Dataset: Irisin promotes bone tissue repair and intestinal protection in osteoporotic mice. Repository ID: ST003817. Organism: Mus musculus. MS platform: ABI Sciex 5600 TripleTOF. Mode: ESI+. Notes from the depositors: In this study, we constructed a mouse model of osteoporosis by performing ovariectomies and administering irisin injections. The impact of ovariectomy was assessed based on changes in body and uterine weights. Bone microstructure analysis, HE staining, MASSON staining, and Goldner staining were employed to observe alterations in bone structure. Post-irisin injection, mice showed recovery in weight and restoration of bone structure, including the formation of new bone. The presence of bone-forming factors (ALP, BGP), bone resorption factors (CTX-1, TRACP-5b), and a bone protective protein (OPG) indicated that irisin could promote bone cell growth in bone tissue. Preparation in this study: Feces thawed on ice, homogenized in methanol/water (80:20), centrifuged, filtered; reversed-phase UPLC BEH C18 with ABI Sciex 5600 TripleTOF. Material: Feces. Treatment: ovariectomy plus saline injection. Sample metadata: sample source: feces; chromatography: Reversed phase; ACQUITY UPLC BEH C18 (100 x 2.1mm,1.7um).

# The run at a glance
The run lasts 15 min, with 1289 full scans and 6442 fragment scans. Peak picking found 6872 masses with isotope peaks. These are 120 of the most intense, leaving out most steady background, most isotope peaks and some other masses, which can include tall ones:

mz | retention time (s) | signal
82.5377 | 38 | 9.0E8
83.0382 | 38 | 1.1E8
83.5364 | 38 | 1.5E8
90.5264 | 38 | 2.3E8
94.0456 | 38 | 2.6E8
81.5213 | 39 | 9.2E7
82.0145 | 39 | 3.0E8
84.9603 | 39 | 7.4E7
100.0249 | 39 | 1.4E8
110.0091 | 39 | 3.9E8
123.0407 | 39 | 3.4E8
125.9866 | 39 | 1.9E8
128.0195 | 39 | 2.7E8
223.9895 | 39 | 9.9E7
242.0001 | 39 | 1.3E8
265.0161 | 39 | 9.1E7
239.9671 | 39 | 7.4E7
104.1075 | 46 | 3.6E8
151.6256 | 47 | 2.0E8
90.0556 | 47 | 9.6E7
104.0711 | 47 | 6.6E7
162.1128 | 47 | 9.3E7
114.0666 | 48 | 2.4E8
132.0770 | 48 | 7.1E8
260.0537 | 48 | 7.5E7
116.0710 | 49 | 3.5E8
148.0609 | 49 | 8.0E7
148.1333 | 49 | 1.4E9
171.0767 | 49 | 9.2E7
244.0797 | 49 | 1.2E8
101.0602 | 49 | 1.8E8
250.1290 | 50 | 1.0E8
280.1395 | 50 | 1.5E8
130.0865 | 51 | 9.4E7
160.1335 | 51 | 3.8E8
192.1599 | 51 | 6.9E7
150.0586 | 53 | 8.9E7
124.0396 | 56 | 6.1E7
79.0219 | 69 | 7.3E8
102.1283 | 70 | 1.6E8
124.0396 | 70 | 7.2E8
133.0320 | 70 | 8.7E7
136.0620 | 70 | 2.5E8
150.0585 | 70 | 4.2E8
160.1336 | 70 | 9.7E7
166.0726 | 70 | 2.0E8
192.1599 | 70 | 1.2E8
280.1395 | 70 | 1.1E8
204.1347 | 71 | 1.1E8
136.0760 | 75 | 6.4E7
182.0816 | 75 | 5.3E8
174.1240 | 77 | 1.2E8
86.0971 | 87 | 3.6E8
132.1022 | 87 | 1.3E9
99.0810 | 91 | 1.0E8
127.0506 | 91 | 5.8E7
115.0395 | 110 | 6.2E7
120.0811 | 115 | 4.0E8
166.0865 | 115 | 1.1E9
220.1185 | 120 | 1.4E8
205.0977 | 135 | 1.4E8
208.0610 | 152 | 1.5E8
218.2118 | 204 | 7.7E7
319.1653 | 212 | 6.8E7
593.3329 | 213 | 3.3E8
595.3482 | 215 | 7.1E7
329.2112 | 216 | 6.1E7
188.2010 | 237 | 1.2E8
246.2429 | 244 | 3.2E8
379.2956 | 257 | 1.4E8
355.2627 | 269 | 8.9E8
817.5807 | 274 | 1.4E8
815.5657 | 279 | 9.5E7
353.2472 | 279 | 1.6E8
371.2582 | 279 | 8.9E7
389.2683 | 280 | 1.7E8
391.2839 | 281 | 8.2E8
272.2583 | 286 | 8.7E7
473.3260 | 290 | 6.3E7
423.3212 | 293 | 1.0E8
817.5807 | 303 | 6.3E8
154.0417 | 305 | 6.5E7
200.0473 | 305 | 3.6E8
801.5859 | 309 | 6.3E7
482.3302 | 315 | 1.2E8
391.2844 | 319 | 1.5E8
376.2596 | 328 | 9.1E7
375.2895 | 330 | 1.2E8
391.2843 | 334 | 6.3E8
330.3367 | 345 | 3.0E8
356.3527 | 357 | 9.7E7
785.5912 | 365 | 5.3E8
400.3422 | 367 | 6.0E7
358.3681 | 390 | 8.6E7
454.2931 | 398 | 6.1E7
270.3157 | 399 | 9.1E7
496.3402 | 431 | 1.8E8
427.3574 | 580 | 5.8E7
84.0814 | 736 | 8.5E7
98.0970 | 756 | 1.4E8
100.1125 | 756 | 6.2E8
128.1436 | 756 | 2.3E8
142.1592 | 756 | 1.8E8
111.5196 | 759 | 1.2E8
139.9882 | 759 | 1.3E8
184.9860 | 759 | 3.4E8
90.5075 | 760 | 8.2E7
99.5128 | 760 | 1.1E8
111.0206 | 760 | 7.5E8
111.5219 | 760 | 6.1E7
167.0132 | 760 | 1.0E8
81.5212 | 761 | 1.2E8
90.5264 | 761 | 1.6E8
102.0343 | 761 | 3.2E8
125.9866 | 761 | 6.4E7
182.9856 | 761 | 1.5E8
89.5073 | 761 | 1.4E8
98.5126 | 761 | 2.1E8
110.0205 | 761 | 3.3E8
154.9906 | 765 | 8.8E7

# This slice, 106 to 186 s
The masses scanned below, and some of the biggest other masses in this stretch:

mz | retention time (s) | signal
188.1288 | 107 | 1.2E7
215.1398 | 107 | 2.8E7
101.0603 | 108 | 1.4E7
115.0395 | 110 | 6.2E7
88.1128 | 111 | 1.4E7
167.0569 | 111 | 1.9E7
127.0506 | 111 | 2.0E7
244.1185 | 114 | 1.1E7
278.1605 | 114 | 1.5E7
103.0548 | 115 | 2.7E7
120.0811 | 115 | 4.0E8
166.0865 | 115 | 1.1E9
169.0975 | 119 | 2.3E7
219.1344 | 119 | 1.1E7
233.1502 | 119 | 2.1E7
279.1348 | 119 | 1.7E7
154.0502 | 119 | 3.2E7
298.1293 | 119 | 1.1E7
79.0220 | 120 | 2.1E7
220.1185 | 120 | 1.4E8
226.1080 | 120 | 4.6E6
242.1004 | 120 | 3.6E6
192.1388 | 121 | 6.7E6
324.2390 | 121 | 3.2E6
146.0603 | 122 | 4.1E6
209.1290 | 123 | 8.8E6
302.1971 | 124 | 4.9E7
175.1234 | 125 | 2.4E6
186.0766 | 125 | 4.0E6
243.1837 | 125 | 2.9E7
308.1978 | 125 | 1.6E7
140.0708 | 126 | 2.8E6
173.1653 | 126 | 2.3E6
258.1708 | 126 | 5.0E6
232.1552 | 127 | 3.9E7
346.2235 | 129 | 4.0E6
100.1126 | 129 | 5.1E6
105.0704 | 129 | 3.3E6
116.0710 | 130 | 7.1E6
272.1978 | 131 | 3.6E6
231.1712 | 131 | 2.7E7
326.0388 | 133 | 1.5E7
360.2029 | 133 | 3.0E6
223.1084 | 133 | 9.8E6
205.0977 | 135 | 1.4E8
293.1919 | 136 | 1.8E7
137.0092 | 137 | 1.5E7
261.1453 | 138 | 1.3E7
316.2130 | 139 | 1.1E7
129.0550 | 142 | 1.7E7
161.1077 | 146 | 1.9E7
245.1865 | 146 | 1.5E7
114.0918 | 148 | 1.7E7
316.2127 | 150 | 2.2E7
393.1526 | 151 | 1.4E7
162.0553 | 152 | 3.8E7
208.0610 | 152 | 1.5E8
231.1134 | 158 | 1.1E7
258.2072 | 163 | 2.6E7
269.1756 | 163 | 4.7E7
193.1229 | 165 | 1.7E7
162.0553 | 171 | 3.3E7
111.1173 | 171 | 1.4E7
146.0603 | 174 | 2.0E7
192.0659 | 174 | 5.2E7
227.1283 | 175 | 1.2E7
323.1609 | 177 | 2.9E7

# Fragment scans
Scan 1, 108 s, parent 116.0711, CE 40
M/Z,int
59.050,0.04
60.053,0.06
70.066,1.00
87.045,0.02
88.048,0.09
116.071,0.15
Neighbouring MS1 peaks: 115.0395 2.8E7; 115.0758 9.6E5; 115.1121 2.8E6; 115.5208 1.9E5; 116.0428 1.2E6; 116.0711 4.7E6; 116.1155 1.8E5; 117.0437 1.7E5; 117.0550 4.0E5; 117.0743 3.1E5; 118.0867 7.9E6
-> The ion is C5H10NO2+. Confidence 1.00. Class: Carboxylic acids and derivatives. May be an in-source fragment.

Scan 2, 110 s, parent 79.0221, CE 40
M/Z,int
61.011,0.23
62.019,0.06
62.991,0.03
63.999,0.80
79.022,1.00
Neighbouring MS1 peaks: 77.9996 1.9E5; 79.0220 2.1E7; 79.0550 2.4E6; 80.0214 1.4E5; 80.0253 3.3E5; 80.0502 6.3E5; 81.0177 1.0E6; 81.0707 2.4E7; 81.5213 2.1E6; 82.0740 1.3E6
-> Precursor loses H2O to 61.011. Ion formula probably C2H7OS+. Confidence 0.90.
Candidates for C2H6OS [M+H]+, with the chance of each:
- Dimethyl sulfoxide, C[S+](C)[O-], p=0.27
- 2-Mercaptoethanol, OCCS, p=0.04
- not listed, p=0.69

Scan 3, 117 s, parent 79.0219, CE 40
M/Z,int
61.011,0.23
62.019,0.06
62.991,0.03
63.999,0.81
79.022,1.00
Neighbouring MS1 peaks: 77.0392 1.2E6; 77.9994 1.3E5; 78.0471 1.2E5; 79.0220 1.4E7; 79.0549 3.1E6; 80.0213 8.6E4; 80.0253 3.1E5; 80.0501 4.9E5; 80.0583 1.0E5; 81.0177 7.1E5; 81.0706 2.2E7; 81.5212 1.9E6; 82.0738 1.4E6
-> Precursor loses H2O to 61.011. Ion formula probably C2H7OS+. Confidence 0.90.
Candidates for C2H6OS [M+H]+, with the chance of each:
- Dimethyl sulfoxide, C[S+](C)[O-], p=0.27
- 2-Mercaptoethanol, OCCS, p=0.04
- not listed, p=0.69

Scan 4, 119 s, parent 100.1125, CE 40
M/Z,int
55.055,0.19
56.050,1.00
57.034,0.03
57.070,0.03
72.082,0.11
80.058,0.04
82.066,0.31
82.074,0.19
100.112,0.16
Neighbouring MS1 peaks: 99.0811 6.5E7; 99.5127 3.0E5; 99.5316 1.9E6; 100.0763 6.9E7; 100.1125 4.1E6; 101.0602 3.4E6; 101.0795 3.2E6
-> Assigned ions: 72.082 C4H10N+, 56.050 C3H6N+, 55.055 C4H7+. C6H14N+; most likely C6H13N as [M+H]+. No structure assigned. Confidence 0.99.
Candidates for C6H13N [M+H]+, with the chance of each:
- Cyclohexylamine, NC1CCCCC1, p=0.21
- 4-Methylpiperidine, CC1CCNCC1, p=0.08
- Hexamethyleneimine, C1CCCNCC1, p=0.03
- not listed, p=0.68

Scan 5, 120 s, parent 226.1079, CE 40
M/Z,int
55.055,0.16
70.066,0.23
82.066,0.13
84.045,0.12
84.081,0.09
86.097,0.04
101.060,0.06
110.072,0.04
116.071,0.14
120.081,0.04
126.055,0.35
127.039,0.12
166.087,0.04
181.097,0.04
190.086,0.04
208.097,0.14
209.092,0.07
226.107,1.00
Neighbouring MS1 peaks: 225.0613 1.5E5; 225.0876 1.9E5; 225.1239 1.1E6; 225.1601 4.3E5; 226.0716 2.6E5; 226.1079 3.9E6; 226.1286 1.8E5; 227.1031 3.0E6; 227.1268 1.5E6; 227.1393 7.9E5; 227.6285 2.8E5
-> Fragments: 126.055 C6H8NO2+, 70.066 C4H8N+. The ion is C11H16NO4+. Confidence 0.98.

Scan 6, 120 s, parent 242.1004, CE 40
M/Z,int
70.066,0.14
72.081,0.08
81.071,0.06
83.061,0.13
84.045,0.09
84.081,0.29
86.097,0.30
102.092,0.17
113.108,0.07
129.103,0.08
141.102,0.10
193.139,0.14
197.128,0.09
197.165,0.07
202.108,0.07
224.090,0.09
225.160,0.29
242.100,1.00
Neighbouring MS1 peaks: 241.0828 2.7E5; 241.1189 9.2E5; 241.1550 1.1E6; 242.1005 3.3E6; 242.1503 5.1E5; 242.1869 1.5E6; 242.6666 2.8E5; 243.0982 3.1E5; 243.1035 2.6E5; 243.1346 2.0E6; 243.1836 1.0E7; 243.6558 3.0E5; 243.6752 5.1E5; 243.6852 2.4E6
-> Precursor loses H2O to 224.090. C9H17NNaO5+; most likely C9H17NO5 as [M+Na]+. No structure assigned. Confidence 0.85.

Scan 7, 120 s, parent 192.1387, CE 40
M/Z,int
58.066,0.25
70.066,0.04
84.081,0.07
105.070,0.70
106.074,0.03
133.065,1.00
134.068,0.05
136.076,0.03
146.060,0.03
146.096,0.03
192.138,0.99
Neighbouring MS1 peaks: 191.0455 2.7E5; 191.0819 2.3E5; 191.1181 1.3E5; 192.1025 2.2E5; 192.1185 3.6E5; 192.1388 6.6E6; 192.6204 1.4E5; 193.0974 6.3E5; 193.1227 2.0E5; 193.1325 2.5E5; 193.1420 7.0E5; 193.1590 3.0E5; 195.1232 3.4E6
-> Precursor loses C3H9N to 133.065. Fragment formulas: 133.065 C9H9O+, 105.070 C8H9+, 58.066 C3H8N+. Tentatively (4-acetylphenyl)methyl-trimethylazanium, CC(=O)c1ccc(C[N+](C)(C)C)cc1 or a related isomer (C12H18NO, [M]+). Confidence 0.52.
Candidates for C12H18NO [M]+, with the chance of each:
- (4-acetylphenyl)methyl-trimethylazanium, CC(=O)c1ccc(C[N+](C)(C)C)cc1, p=0.43
- not listed, p=0.57

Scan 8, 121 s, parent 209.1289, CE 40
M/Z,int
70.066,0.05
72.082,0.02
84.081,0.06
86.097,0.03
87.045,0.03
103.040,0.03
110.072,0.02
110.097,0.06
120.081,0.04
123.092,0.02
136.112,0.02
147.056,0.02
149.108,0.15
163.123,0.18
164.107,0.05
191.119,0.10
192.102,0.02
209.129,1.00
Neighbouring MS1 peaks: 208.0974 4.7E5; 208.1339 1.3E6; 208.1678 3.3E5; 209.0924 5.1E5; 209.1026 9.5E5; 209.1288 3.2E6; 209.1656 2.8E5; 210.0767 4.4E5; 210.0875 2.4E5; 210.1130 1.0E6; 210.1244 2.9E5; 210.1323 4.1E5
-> The ion is C11H17N2O2+. Confidence 0.92.

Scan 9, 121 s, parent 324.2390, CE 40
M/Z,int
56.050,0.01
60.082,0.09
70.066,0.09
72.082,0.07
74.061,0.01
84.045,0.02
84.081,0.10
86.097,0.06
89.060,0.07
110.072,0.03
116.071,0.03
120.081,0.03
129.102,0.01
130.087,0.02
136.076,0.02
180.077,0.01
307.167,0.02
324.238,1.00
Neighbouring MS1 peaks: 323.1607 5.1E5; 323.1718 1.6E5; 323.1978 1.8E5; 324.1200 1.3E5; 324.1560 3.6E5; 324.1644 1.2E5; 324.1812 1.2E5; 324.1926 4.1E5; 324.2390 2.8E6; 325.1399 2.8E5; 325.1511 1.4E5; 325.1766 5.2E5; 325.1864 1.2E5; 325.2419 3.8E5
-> Ion formula probably C15H34NO6+. This spectrum alone may not be enough to confirm it. Confidence 0.57.

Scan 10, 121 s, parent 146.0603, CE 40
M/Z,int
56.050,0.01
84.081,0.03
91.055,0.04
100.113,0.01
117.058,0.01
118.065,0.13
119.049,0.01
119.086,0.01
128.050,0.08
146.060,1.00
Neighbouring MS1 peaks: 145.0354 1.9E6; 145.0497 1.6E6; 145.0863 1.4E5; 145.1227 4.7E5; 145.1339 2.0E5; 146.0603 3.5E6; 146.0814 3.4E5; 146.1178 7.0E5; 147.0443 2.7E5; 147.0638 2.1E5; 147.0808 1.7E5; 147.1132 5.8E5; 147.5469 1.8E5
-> The ion is C9H8NO+. Confidence 1.00.

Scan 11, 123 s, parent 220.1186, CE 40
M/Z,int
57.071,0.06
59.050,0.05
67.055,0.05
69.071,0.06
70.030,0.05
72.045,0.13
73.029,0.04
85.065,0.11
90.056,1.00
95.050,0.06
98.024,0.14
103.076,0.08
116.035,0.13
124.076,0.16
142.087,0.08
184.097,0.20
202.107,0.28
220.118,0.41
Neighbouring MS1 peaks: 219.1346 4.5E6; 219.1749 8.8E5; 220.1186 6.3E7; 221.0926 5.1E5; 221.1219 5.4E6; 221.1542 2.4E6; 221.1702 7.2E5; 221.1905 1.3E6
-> Comes out with scan 6, and the two masses fit one molecule, C9H17NO5, as [M+Na]+ there and [M+H]+ here. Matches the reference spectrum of pantothenic acid. Formula C9H17NO5, ion [M+H]+, structure CC(C)(CO)C(O)C(=O)NCCC(=O)O. No standard was run, so an isomer is possible. (Organooxygen compounds)

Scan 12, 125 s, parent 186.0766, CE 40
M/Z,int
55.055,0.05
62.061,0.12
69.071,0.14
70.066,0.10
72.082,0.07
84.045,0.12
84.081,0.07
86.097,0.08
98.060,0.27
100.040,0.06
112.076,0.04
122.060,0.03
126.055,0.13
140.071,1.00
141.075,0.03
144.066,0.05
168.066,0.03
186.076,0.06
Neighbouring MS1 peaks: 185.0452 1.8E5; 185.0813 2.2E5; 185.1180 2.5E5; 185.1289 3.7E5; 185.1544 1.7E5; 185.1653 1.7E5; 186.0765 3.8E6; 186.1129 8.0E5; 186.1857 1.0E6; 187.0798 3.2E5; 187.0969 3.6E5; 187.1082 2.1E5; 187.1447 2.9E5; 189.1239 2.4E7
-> The ion is C8H12NO4+. Confidence 1.00.

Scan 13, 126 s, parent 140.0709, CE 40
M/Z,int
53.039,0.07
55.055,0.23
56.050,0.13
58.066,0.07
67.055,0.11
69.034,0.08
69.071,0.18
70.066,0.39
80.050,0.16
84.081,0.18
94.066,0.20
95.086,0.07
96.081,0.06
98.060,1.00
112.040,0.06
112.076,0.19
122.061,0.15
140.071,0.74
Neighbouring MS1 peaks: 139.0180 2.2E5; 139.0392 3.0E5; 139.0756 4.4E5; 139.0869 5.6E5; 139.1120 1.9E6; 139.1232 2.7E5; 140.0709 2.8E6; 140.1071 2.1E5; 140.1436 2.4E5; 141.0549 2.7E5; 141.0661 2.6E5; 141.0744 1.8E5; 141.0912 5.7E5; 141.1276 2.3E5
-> Fragments: 112.076 C6H10NO+, 98.060 C5H8NO+, 94.066 C6H8N+, 84.081 C5H10N+, 70.066 C4H8N+, 55.055 C4H7+. The ion is C7H10NO2+. Confidence 0.99.

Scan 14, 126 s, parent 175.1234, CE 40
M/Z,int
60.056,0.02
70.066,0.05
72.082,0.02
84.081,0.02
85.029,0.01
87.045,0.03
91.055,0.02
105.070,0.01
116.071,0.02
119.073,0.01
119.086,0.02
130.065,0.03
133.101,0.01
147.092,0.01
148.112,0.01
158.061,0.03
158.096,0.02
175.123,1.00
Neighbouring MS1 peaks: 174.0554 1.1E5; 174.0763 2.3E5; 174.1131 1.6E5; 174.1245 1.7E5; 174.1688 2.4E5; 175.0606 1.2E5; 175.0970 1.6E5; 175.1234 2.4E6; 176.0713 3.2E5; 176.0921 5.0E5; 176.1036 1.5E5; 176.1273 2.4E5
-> Precursor loses NH3 to 158.096, HCN to 148.112, C2H4 to 147.092, C2H7N to 130.065. Ion formula probably C11H15N2+. Confidence 0.54.
Candidates for C11H14N2 [M+H]+, with the chance of each:
- 9,9a-dihydro-8H-benzo[7]annulene-1,4-diamine, NC1=CC=C(N)C2CCC=CC=C12, p=0.21
- 7-methyl-4,5-dihydro-3H-1-benzazepin-9-amine, Cc1cc(N)c2c(c1)CCCC=N2, p=0.03
- 2,3-dimethyl-1,2-dihydrocycloocta[d]imidazole, CC1NC2=CC=CC=CC=C2N1C, p=0.03
- not listed, p=0.73

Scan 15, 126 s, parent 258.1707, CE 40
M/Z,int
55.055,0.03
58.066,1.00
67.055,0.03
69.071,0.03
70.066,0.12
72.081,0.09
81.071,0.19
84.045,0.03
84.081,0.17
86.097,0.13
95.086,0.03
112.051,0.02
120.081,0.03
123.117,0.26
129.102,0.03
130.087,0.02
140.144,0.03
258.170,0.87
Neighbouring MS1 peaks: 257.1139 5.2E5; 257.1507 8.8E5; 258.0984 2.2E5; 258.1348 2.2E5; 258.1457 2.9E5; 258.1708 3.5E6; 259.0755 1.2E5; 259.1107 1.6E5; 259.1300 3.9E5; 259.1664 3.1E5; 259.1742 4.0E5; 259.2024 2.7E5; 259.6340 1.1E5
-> Assigned ions: 123.117 C9H15+, 58.066 C3H8N+. C13H24NO4+; most likely C13H23NO4 as [M+H]+. No structure assigned. Confidence 0.95.
Candidates for C13H23NO4 [M+H]+, with the chance of each:
- 4-oxo-4-(2,2,6,6-tetramethylpiperidin-4-yl)oxybutanoic acid, CC1(C)CC(OC(=O)CCC(=O)O)CC(C)(C)N1, p=0.39
- COC(=O)CC(=O)OC1CC(C)(C)NC(C)(C)C1, p=0.07
- not listed, p=0.54

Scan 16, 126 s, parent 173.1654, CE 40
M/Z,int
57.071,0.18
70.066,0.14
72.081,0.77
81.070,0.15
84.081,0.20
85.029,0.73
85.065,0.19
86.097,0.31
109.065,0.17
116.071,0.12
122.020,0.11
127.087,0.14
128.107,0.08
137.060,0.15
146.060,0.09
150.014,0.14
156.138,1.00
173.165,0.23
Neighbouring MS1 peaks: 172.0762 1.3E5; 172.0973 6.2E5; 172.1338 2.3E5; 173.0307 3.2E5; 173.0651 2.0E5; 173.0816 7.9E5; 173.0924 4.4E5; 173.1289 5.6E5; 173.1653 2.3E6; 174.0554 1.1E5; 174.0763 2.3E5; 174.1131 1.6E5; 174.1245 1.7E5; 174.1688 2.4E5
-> Fragment formulas: 156.138 C9H18NO+, 86.097 C5H12N+, 85.065 C5H9O+, 84.081 C5H10N+, 72.081 C4H10N+, 57.071 C4H9+. C9H21N2O+; most likely C9H20N2O as [M+H]+. No structure assigned. Confidence 0.92. Class: Carboximidic acids and derivatives.

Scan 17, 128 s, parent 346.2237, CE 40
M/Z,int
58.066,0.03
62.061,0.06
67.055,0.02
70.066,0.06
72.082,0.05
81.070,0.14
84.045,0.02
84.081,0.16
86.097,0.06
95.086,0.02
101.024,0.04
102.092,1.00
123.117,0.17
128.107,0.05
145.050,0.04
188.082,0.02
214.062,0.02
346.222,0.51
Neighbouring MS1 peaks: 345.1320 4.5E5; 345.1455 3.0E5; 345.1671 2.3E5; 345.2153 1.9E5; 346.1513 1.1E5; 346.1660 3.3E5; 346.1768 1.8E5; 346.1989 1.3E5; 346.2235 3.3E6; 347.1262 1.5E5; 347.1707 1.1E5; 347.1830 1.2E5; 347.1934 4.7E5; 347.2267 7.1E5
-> C17H32NO6+; most likely C17H31NO6 as [M+H]+. No structure assigned. Confidence 0.96.
Candidates for C17H31NO6 [M+H]+, with the chance of each:
- CC1(C)CC(OC(=O)CCC(=O)OCCO)CC(C)(C)N1CCO (in silico), p=0.16
- CC1(C)CC(OCCOC(=O)CCC(=O)O)CC(C)(C)N1CCO (in silico), p=0.05
- not listed, p=0.79

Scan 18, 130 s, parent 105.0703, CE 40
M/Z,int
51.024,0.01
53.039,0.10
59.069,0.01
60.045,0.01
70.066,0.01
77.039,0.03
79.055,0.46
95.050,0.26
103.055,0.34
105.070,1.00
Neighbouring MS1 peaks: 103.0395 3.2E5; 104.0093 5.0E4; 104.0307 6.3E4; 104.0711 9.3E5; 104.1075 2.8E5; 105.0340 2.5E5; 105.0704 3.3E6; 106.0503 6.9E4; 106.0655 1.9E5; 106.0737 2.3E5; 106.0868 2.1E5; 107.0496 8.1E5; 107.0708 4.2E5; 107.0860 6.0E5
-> Assigned ions: 79.055 C6H7+, 77.039 C6H5+, 53.039 C4H5+. The ion is C8H9+.

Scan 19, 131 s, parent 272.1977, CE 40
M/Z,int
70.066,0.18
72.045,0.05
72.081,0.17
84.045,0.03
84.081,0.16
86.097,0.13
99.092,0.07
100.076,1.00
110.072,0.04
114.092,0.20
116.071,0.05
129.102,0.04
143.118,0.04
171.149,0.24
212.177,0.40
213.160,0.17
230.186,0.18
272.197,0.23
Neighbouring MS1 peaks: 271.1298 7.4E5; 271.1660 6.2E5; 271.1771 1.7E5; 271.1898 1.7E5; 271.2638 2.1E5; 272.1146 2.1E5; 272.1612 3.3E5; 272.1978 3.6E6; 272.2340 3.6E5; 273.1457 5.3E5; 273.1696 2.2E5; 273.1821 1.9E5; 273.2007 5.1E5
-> Precursor loses C2H4O2 to 212.177. Tentatively N-[4-[3-acetamidopropyl(acetyl)amino]butyl]acetamide, CC(=O)NCCCCN(CCCNC(C)=O)C(C)=O (C13H25N3O3, [M+H]+). Confidence 0.55. Class: Carboxylic acids and derivatives.
Candidates for C13H25N3O3 [M+H]+, with the chance of each:
- N-[4-[3-acetamidopropyl(acetyl)amino]butyl]acetamide, CC(=O)NCCCCN(CCCNC(C)=O)C(C)=O, p=0.55
- not listed, p=0.45

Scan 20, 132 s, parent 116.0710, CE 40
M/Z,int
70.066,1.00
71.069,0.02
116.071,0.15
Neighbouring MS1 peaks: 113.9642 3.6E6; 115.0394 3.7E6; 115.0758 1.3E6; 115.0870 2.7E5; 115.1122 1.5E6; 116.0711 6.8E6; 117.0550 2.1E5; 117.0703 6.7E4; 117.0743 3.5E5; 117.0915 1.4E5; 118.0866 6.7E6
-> Precursor loses CH2O2 to 70.066. Tentatively Proline, O=C(O)C1CCCN1 (C5H9NO2, [M+H]+). Confidence 0.68. Class: Carboxylic acids and derivatives.
Candidates for C5H9NO2 [M+H]+, with the chance of each:
- Proline, O=C(O)C1CCCN1, p=0.68
- not listed, p=0.32

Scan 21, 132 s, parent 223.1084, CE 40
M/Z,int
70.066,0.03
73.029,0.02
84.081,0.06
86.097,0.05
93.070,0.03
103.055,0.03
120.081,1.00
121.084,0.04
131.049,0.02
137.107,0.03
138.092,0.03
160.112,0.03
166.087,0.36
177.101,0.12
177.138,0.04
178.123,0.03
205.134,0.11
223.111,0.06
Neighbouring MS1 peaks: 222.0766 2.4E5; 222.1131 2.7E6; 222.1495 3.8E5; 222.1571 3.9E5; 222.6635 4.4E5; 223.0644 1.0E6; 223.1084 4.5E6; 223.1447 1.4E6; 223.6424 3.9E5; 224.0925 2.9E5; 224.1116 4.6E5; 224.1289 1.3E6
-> Fragment formulas: 166.087 C9H12NO2+, 120.081 C8H10N+. Formula C11H14N2O3, ion [M+H]+. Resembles Glycyl-L-phenylalanine (NCC(=O)NC(Cc1ccccc1)C(=O)O) but not peak for peak; possibly an isomer. Belongs to Organic acids and derivatives / Carboxylic acids and derivatives.

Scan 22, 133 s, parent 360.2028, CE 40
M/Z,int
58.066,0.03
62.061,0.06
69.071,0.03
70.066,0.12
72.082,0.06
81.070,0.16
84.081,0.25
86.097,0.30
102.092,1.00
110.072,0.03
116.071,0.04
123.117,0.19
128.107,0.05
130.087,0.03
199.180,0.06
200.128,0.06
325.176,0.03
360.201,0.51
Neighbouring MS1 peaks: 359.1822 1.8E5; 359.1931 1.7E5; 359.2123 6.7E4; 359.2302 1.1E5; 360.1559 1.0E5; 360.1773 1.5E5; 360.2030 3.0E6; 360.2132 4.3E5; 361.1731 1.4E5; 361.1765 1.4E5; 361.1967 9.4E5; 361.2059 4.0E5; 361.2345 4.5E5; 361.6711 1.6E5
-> By mass alone: 123.117 C9H15+, 102.092 C5H12NO+, 86.097 C5H12N+, 84.081 C5H10N+, 81.070 C6H9+. Possible markers: 86.097 (leucine or isoleucine immonium), 84.081 (lysine or pipecolate immonium). Formula candidates: C17H30NO7+, score 0.65. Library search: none.

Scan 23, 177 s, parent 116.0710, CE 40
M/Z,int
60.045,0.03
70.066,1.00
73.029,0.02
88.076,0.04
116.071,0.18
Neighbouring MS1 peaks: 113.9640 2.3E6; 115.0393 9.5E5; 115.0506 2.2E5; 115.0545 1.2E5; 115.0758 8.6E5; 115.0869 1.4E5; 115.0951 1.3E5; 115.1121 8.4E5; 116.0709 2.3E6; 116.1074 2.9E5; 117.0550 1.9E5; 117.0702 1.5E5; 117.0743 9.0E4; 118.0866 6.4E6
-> Best structure, with high confidence: Proline, O=C(O)C1CCCN1 (C5H9NO2, [M+H]+). Confidence 0.91. Class: Carboxylic acids and derivatives.
Candidates for C5H9NO2 [M+H]+, with the chance of each:
- Proline, O=C(O)C1CCCN1, p=0.91
- not listed, p=0.09

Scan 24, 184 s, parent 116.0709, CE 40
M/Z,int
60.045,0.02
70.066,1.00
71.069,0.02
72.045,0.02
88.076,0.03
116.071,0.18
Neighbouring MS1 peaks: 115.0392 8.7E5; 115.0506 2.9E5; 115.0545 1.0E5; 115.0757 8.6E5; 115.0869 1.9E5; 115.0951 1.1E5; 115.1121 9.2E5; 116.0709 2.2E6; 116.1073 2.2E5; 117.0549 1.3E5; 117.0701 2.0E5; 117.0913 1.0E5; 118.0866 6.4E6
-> The ion is C5H10NO2+. Confidence 1.00. Class: Carboxylic acids and derivatives.

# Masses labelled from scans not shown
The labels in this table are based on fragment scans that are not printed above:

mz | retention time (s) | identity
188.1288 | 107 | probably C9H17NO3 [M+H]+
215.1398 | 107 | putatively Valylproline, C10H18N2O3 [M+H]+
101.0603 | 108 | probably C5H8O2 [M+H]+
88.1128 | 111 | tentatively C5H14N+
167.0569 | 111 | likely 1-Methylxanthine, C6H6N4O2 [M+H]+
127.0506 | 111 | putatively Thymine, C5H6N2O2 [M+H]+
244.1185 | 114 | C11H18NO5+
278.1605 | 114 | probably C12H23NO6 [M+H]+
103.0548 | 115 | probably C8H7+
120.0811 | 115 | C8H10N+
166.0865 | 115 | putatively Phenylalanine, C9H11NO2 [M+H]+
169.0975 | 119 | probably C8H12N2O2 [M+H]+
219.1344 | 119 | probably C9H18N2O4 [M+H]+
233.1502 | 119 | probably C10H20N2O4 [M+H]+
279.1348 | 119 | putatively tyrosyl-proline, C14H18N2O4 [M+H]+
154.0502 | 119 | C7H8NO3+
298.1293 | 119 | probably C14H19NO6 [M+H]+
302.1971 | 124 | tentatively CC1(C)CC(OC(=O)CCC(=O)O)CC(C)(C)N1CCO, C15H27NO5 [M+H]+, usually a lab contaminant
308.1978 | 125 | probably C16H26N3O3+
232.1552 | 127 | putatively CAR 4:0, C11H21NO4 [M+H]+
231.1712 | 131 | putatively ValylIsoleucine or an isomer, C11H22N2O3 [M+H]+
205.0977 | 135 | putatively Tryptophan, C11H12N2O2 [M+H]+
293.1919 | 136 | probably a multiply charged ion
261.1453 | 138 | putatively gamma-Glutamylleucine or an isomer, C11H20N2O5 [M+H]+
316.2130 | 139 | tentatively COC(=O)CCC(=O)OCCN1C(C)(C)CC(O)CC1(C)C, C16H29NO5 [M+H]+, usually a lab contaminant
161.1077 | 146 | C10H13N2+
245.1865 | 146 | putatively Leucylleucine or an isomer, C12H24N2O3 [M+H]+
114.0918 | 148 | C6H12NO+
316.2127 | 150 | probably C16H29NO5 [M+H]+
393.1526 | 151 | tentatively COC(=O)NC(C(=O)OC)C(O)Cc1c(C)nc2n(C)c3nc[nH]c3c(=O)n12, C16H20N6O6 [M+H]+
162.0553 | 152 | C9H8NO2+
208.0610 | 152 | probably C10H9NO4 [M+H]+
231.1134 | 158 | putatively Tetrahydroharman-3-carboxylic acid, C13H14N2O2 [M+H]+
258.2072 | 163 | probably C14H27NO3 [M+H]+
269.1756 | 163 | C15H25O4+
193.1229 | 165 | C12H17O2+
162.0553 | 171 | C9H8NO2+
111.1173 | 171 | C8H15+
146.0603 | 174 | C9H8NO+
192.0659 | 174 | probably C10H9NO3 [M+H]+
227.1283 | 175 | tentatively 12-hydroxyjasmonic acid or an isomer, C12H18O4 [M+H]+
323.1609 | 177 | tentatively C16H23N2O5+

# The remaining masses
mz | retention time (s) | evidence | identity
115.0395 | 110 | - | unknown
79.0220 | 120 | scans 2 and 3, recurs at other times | tentatively C2H7OS+ (perhaps background, or a peak's tail)
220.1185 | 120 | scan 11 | putatively pantothenic acid, C9H17NO5 [M+H]+
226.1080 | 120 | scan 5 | C11H16NO4+
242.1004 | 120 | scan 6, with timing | probably [M+Na]+ of the molecule that gives 220.1185 (putatively pantothenic acid)
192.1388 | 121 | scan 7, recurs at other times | tentatively (4-acetylphenyl)methyl-trimethylazanium or an isomer, C12H18NO [M]+ (perhaps background, or a peak's tail)
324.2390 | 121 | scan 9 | tentatively C15H34NO6+, in a PEG-type series, so probably a contaminant
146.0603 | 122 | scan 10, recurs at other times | C9H8NO+ (perhaps background, or a peak's tail)
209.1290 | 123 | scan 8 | C11H17N2O2+
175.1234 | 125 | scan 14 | tentatively C11H15N2+
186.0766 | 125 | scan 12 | C8H12NO4+
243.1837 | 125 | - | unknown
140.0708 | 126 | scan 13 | C7H10NO2+
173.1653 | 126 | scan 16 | probably C9H20N2O [M+H]+
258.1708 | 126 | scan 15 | probably C13H23NO4 [M+H]+
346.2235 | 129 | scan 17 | probably C17H31NO6 [M+H]+
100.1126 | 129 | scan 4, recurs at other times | probably C6H13N [M+H]+ (perhaps background, or a peak's tail)
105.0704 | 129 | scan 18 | probably C8H9+
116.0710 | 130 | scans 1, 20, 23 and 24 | Proline, C5H9NO2 [M+H]+
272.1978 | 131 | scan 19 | tentatively N-[4-[3-acetamidopropyl(acetyl)amino]butyl]acetamide, C13H25N3O3 [M+H]+
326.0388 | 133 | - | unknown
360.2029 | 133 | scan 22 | unknown
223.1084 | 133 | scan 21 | tentatively Glycyl-L-phenylalanine or an isomer, C11H14N2O3 [M+H]+
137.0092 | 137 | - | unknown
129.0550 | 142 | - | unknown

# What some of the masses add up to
- At 120 s, 2 masses probably come from one molecule, putatively pantothenic acid (C9H17NO5): 220.1185 [M+H]+ and 242.1004 [M+Na]+.